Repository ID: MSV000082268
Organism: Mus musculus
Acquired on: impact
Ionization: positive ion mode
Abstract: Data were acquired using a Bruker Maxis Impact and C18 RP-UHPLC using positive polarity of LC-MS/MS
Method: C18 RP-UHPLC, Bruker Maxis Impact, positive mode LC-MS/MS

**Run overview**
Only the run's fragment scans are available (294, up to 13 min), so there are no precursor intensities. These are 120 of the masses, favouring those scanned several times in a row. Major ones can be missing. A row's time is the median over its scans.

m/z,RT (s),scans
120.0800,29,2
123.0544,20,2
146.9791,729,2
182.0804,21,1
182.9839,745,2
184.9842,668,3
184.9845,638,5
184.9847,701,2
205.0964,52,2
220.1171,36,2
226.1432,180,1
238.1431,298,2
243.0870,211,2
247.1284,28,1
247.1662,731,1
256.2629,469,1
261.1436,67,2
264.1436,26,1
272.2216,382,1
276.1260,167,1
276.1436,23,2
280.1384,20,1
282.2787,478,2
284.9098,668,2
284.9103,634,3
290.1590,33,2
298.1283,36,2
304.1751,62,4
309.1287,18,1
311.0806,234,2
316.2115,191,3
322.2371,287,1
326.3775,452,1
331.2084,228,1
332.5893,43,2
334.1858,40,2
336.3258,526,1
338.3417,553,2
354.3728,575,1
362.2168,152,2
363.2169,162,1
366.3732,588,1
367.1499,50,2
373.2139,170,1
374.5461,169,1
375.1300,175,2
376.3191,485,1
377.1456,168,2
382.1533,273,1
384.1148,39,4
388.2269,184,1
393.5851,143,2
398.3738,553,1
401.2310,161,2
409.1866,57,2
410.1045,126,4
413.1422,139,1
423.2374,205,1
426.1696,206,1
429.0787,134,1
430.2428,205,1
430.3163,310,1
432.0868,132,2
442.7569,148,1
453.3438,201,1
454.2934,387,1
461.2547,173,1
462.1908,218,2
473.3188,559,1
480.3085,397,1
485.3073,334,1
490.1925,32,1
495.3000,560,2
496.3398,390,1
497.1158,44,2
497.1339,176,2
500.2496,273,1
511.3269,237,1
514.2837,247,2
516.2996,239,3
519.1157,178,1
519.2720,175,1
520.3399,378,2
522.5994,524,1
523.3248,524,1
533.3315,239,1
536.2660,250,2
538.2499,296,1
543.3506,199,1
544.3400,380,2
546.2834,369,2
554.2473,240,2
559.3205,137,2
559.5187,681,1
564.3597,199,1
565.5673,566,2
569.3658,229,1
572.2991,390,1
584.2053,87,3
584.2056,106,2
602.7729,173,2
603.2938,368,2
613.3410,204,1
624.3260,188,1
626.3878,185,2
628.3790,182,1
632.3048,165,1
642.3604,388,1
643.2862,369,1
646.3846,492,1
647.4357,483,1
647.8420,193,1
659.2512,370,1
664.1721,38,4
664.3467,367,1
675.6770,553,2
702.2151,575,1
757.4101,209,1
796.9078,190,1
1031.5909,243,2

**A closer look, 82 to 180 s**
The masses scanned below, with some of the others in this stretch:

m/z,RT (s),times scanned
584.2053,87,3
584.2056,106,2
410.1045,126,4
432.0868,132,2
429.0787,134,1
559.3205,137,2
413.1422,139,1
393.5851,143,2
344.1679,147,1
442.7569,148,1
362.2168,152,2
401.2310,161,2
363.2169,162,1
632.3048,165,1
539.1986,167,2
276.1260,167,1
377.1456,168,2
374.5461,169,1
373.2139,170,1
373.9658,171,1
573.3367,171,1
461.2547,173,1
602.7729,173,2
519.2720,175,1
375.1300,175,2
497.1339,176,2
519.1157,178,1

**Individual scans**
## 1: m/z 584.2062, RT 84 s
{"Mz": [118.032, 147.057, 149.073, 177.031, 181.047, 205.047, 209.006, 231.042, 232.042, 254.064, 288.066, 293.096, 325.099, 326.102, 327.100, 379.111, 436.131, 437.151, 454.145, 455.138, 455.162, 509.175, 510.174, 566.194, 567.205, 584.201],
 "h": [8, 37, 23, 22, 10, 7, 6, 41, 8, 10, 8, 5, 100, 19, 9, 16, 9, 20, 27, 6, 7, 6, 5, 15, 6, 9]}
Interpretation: Ion formula probably C21H38N5O10S2+. Estimated probability 0.52.
Fragment ions: 118.032 C4H8NOS+ | 149.073 C5H13N2OS+ | 181.047 C7H7N3O3+• | 232.042 C12H10NO2S+ | 254.064 C11H12NO6+ | 327.100 C14H19N2O5S+ | 379.111 C9H23N4O10S+ | 437.151 C16H29N4O6S2+ | 566.194 C21H36N5O9S2+ (loss of H2O) | 584.201 C21H38N5O10S2+ (precursor)

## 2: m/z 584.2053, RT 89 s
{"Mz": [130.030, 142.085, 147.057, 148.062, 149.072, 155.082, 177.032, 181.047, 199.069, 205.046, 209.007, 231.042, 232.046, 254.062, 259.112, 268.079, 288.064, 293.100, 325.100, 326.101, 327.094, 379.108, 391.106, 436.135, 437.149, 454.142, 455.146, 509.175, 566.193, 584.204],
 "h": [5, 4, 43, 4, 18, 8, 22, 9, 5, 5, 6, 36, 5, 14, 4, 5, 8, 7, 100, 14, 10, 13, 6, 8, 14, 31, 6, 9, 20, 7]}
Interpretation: Ion formula probably C21H38N5O10S2+. Estimated probability 0.52.
Fragment ions: 142.085 C7H12NO2+ | 147.057 C5H11N2OS+ | 205.046 C7H13N2OS2+ | 209.007 C9H5O6+ | 259.112 C7H19N2O8+ | 325.100 C18H17N2O2S+ | 454.142 C20H28N3O5S2+ | 566.193 C21H36N5O9S2+ (loss of H2O) | 584.204 C21H38N5O10S2+ (precursor)

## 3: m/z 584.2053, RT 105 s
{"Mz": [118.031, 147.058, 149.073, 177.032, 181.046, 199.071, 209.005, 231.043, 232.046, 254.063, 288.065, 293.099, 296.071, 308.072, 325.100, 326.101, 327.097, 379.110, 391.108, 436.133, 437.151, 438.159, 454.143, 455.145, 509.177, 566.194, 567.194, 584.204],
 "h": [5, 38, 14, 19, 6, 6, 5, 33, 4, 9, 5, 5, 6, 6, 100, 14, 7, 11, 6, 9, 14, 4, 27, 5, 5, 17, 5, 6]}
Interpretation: Ion formula probably C21H38N5O10S2+. Estimated probability 0.52.
Fragment ions: 118.031 C4H8NOS+ | 147.058 C5H11N2OS+ | 149.073 C5H13N2OS+ | 181.046 C5H13N2OS2+ | 199.071 C8H11N2O4+ | 327.097 C18H19N2S2+ | 379.110 C9H23N4O10S+ | 436.133 C20H26N3O4S2+ | 437.151 C16H29N4O6S2+ | 454.143 C20H28N3O5S2+ | 566.194 C21H36N5O9S2+ (loss of H2O) | 584.204 C21H38N5O10S2+ (precursor)

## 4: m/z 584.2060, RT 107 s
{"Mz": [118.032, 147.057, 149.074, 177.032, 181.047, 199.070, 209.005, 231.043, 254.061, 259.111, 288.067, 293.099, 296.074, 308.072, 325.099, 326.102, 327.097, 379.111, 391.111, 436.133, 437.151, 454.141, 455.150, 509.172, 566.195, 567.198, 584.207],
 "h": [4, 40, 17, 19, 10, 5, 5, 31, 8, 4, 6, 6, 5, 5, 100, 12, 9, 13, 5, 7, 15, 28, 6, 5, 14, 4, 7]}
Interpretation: Ion formula probably C21H38N5O10S2+. Estimated probability 0.52.
Fragment ions: 118.032 C4H8NOS+ | 147.057 C5H11N2OS+ | 149.074 C5H13N2OS+ | 199.070 C8H11N2O4+ | 293.099 C15H17O6+ | 296.074 C13H14NO7+ | 327.097 C18H19N2S2+ | 436.133 C20H26N3O4S2+ | 454.141 C15H28N5O7S2+ | 455.150 C17H31N2O8S2+ | 584.207 C21H38N5O10S2+ (precursor)

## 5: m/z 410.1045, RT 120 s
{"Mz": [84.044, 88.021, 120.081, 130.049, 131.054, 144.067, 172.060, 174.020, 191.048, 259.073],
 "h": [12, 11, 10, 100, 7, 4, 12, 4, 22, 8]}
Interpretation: Ion formula probably C14H24N3O7S2+. Estimated probability 0.77. Class: Carboxylic acids and derivatives.
Fragment ions: 84.044 C4H6NO+ | 88.021 C3H6NS+ | 130.049 C5H8NO3+ | 172.060 C7H10NO4+ | 259.073 C10H15N2O4S+
Candidates for C14H23N3O7S2 [M+H]+, with the chance of each: 0.12 CSCSCC(NC(=O)CCC(NC(C)=O)C(=O)O)C(=O)NCC(=O)O (in silico) | 0.88 none of these

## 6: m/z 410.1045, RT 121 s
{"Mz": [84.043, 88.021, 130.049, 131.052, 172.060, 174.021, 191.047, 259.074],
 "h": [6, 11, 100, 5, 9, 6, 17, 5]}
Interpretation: Ion C14H24N3O7S2+, likely [M+H]+ of C14H23N3O7S2; structure open. Estimated probability 0.96.
Fragment ions: 84.043 C4H6NO+ | 88.021 C3H6NS+ | 130.049 C5H8NO3+ | 172.060 C7H10NO4+ | 174.021 C6H8NO3S+ | 259.074 C10H15N2O4S+
Candidates for C14H23N3O7S2 [M+H]+, with the chance of each: 0.21 CSCSCC(NC(=O)CCC(NC(C)=O)C(=O)O)C(=O)NCC(=O)O (in silico) | 0.08 CSCSCC(NC(=O)C(CCC(=O)O)NC(C)=O)C(=O)NCC(=O)O | 0.71 none of these

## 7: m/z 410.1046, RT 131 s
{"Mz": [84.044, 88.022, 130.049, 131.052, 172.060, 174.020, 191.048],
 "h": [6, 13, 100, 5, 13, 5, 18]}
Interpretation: Ion formula probably C14H24N3O7S2+. Estimated probability 0.77. Class: Carboxylic acids and derivatives.
Fragment ions: 84.044 C4H6NO+ | 88.022 C3H6NS+ | 130.049 C5H8NO3+ | 172.060 C7H10NO4+ | 174.020 C6H8NO3S+
Candidates for C14H23N3O7S2 [M+H]+, with the chance of each: 0.12 CSCSCC(NC(=O)CCC(NC(C)=O)C(=O)O)C(=O)NCC(=O)O (in silico) | 0.88 none of these

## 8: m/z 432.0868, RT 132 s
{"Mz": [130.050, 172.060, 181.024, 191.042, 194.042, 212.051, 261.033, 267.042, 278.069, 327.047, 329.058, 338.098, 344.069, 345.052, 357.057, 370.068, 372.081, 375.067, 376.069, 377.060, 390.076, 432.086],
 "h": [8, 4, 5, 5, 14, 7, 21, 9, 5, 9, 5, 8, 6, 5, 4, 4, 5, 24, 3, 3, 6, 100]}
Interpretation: Ion C14H23N3NaO7S2+, likely [M+Na]+ of C14H23N3O7S2; structure open. Estimated probability 0.95.
Fragment ions: 130.050 C6H7N2Na+• | 172.060 C7H10NO4+ | 191.042 C7H8N2NaO3+ | 194.042 C7H9NNaO4+ | 261.033 C7H14N2NaO3S2+ | 278.069 C11H15N2NaO3S+• | 327.047 C10H14N3NaO6S+• | 329.058 C11H18N2NaO4S2+ | 344.069 C11H19N3NaO4S2+ (loss of C3H4O3) | 345.052 C11H18N2NaO5S2+ (loss of C3H5NO2) | 357.057 C11H16N3NaO7S+• | 372.081 C12H19N3NaO7S+ (loss of C2H4S) | 375.067 C14H19N2O6S2+ | 390.076 C14H20N3O6S2+ | 432.086 C14H23N3NaO7S2+ (precursor)
Candidates for C14H23N3O7S2 [M+Na]+, with the chance of each: 0.20 CCSSCC(NC(=O)CCC(NC(C)=O)C(=O)O)C(=O)NCC(=O)O (in silico) | 0.80 none of these

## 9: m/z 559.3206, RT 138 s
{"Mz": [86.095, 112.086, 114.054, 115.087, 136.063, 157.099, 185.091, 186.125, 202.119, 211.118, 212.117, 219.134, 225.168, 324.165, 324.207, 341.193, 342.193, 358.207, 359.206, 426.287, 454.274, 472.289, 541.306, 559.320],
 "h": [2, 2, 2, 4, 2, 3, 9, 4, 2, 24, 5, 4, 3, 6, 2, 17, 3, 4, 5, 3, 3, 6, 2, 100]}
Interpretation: Ion C23H43N8O8+, likely [M+H]+ of C23H42N8O8; structure open. Estimated probability 0.74.
Fragment ions: 86.095 C5H12N+ | 112.086 C5H10N3+ | 114.054 C5H8NO2+ | 115.087 C5H11N2O+ | 185.091 C8H13N2O3+ | 211.118 C9H15N4O2+ | 212.117 C13H14N3+ | 219.134 C10H15N6+ | 225.168 C9H19N7+• | 358.207 C15H28N5O5+ | 454.274 C20H36N7O5+ | 541.306 C23H41N8O7+ (loss of H2O) | 559.320 C23H43N8O8+ (precursor)

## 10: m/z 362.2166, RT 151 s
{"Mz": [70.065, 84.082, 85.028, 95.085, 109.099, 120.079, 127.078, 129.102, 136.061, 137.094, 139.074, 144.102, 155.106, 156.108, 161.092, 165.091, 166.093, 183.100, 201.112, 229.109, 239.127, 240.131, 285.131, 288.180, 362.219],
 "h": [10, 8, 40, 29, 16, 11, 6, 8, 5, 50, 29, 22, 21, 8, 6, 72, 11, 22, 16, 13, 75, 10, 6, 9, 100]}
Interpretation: Fragments with one fitting formula: 155.106 C9H15O2+, 136.061 C5H6N5+, 129.102 C6H13N2O+, 95.085 C7H11+, 85.028 C4H5O2+, 70.065 C4H8N+.

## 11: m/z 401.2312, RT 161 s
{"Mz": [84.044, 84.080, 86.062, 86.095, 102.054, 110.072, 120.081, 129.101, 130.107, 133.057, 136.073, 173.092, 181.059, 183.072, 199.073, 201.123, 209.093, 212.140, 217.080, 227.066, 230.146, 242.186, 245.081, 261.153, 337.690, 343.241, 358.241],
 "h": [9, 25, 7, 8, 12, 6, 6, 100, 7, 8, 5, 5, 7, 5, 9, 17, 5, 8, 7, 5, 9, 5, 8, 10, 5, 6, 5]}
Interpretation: Fragments with one fitting formula: 120.081 C8H10N+, 102.054 C4H8NO2+, 86.095 C5H12N+, 84.080 C5H10N+, 84.044 C4H6NO+. Often a marker: 84.080 (lysine or pipecolate immonium); isomers are possible.

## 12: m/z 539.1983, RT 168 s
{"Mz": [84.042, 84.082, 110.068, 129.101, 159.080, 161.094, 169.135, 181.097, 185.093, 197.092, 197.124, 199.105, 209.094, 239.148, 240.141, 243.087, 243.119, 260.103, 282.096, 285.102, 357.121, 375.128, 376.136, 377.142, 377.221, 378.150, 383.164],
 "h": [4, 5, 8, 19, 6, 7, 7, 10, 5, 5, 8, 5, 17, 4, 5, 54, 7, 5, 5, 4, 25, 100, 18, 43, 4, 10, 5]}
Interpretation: Ion formula probably C23H31N4O11+. Estimated probability 0.56. Class: Pteridines and derivatives.
Fragment ions: 129.101 C6H13N2O+ | 159.080 C11H11O+ | 197.092 C9H13N2O3+ | 197.124 C5H17N4O4+ | 239.148 C10H23O6+ | 243.087 C12H11N4O2+ | 282.096 C13H16NO6+ | 285.102 C7H17N4O8+ | 357.121 C22H17N2O3+ | 375.128 C17H19N4O6+ | 378.150 C14H24N3O9+
Candidates for C23H30N4O11 [M+H]+, with the chance of each: 0.06 Cc1cc2nc3c(=O)[nH]c(=O)nc-3n(CC(O)C(O)C(O)COC3OC(CO)C(O)C(O)C3O)c2cc1C | 0.04 Cc1cc2nc3c(=O)[nH]c(=O)nc-3n(CCC(O)C(O)C(O)OC3OC(CO)C(O)C(O)C3O)c2cc1C | 0.90 none of these

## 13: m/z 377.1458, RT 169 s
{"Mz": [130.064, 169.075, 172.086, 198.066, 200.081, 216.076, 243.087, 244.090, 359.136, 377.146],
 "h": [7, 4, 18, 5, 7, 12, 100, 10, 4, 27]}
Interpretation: Riboflavin, Cc1cc2nc3c(=O)[nH]c(=O)nc-3n(CC(O)C(O)C(O)CO)c2cc1C; C17H20N4O6, [M+H]+. No standard was run. Estimated probability 0.92.
Fragment ions: 130.064 C9H8N+ | 169.075 C11H9N2+ | 172.086 C10H10N3+ | 200.081 C11H10N3O+ | 216.076 C11H10N3O2+ | 243.087 C12H11N4O2+ | 377.146 C17H21N4O6+ (precursor)
Candidates for C17H20N4O6 [M+H]+, with the chance of each: 0.92 Riboflavin, Cc1cc2nc3c(=O)[nH]c(=O)nc-3n(CC(O)C(O)C(O)CO)c2cc1C | 0.08 none of these

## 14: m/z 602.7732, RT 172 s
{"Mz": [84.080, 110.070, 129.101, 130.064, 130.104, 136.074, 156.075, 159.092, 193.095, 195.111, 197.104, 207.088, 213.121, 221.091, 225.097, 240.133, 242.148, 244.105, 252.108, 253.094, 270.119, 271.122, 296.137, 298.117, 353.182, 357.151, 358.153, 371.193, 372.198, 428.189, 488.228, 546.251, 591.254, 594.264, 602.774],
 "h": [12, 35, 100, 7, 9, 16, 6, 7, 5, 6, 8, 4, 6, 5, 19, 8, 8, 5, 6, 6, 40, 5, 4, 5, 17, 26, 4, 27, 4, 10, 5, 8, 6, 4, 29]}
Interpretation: Fragments with one fitting formula: 130.064 C9H8N+, 129.101 C6H13N2O+, 110.070 C5H8N3+, 84.080 C5H10N+. Often a marker: 110.070 (histidine immonium); isomers are possible.

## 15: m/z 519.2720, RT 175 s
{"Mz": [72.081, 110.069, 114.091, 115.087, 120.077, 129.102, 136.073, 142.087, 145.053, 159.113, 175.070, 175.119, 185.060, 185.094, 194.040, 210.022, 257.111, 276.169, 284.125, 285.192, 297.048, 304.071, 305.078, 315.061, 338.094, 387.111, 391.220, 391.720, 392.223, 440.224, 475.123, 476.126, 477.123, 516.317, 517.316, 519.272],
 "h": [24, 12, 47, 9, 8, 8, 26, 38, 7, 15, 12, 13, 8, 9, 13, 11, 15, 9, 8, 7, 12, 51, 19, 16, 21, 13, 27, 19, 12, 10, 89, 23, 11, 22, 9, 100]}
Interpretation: Fragments with one fitting formula: 129.102 C6H13N2O+, 115.087 C5H11N2O+, 114.091 C6H12NO+.

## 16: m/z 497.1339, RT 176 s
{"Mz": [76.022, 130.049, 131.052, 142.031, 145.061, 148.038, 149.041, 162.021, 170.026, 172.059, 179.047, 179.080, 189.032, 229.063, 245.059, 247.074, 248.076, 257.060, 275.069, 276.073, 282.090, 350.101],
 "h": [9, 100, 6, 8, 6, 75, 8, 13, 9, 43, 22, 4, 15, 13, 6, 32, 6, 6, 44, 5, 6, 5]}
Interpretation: Ion C20H25N4O9S+, likely [M+H]+ of C20H24N4O9S; structure open. Estimated probability 0.81. Class: Carboxylic acids and derivatives.
Fragment ions: 76.022 C2H6NS+ | 130.049 C5H8NO3+ | 142.031 C6H8NOS+ | 148.038 C8H6NO2+ | 162.021 C5H8NO3S+ | 170.026 C7H8NO2S+ | 172.059 C7H10NO4+ | 179.080 C9H11N2O2+ | 257.060 C6H13N2O9+ | 275.069 C18H11O3+ | 282.090 C12H16N3O3S+
Candidates for C20H24N4O9S [M+H]+, with the chance of each: 0.10 CC(=O)NC(CCC(=O)NC(CSC(=O)c1ccccc1NC=O)C(=O)NCC(=O)O)C(=O)O (in silico) | 0.90 none of these

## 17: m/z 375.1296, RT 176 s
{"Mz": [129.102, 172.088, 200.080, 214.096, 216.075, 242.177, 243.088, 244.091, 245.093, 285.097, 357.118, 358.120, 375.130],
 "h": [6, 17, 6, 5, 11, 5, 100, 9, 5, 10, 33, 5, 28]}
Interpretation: Ion C17H19N4O6+, likely [M+H]+ of C17H18N4O6; structure open. Estimated probability 0.97. Class: Pteridines and derivatives.
Fragment ions: 129.102 C6H13N2O+ | 172.088 C12H12O+• | 200.080 C11H10N3O+ | 214.096 C12H12N3O+ | 216.075 C11H10N3O2+ | 243.088 C14H13NO3+• | 285.097 C14H13N4O3+ (loss of C3H6O3) | 357.118 C17H17N4O5+ (loss of H2O) | 375.130 C17H19N4O6+ (precursor)
Candidates for C17H18N4O6 [M+H]+, with the chance of each: 0.27 Cc1cc2nc3c(=O)[nH]c(=O)nc-3n(CC(O)C(O)C(=O)CO)c2cc1C | 0.06 Cc1cc2nc3c(=O)[nH]c(=O)nc-3n(CC3OC(O)C(O)C3O)c2cc1C | 0.67 none of these

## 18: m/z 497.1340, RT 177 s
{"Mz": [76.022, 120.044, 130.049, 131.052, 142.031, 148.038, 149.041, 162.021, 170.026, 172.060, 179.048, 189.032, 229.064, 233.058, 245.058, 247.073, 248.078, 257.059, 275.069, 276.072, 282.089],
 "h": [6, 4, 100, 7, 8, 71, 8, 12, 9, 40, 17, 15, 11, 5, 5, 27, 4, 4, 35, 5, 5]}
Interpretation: Ion C20H25N4O9S+, likely [M+H]+ of C20H24N4O9S; structure open. Estimated probability 0.81.
Fragment ions: 76.022 C2H6NS+ | 120.044 C7H6NO+ | 130.049 C5H8NO3+ | 142.031 C6H8NOS+ | 148.038 C8H6NO2+ | 162.021 C5H8NO3S+ | 170.026 C7H8NO2S+ | 172.060 C7H10NO4+ | 229.064 C17H9O+ | 282.089 C12H16N3O3S+
Candidates for C20H24N4O9S [M+H]+, with the chance of each: 0.10 CC(=O)NC(CCC(=O)NC(CSC(=O)c1ccccc1NC=O)C(=O)NCC(=O)O)C(=O)O (in silico) | 0.90 none of these

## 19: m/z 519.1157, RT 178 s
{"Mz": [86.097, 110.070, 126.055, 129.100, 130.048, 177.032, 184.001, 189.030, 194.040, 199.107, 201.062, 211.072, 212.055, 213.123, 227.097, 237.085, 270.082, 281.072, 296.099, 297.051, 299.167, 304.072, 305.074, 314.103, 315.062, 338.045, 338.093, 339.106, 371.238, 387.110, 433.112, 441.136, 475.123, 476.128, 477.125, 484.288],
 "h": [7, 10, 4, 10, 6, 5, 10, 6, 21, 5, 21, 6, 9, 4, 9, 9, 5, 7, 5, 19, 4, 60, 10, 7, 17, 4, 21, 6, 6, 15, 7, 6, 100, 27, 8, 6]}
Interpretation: Comes out with scan 16, and together they fit one molecule, C20H24N4O9S, as [M+H]+ there and [M+Na]+ here. So this ion is probably C20H24N4NaO9S+.
Fragment ions: 194.040 C4H8N3O6+ | 201.062 C9H10N2NaO2+ | 211.072 C12H12NaO2+ | 213.123 C13H18NaO+ | 227.097 C5H15N4O6+ | 237.085 C11H13N2O4+ | 296.099 C14H15N3NaO3+ | 304.072 C12H15N3NaO3S+ | 314.103 C14H20NO5S+ | 315.062 C12H15N2O6S+ | 433.112 C17H22N4NaO6S+ (loss of C3H2O3) | 441.136 C19H22N4NaO7+ (loss of CH2O2S) | 475.123 C19H24N4NaO7S+ (loss of CO2)

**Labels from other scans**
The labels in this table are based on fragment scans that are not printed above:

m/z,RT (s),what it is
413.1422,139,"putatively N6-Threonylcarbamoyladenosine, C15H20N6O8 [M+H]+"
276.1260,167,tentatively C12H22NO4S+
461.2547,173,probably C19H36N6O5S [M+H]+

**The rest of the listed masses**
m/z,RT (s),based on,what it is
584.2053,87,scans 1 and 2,tentatively C21H38N5O10S2+
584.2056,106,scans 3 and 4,tentatively C21H38N5O10S2+
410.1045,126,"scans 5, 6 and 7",probably C14H23N3O7S2 [M+H]+
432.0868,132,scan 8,probably C14H23N3O7S2 [M+Na]+
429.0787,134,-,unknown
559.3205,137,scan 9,probably C23H42N8O8 [M+H]+
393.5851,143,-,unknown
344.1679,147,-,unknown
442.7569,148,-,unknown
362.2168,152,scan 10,unknown
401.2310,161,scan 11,unknown
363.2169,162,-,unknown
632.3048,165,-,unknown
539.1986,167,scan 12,tentatively C23H31N4O11+
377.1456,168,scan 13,"Riboflavin, C17H20N4O6 [M+H]+"
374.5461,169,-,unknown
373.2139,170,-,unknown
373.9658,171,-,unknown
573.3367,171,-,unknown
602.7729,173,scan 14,unknown
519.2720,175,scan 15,unknown
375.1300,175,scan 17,probably C17H18N4O6 [M+H]+
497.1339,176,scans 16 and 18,probably C20H24N4O9S [M+H]+
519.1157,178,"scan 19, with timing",probably [M+Na]+ of the molecule that gives 497.1339 (C20H24N4O9S)

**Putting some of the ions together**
- At 176 s, 2 masses probably come from one molecule, C20H24N4O9S: 497.1339 [M+H]+ and 519.1157 [M+Na]+.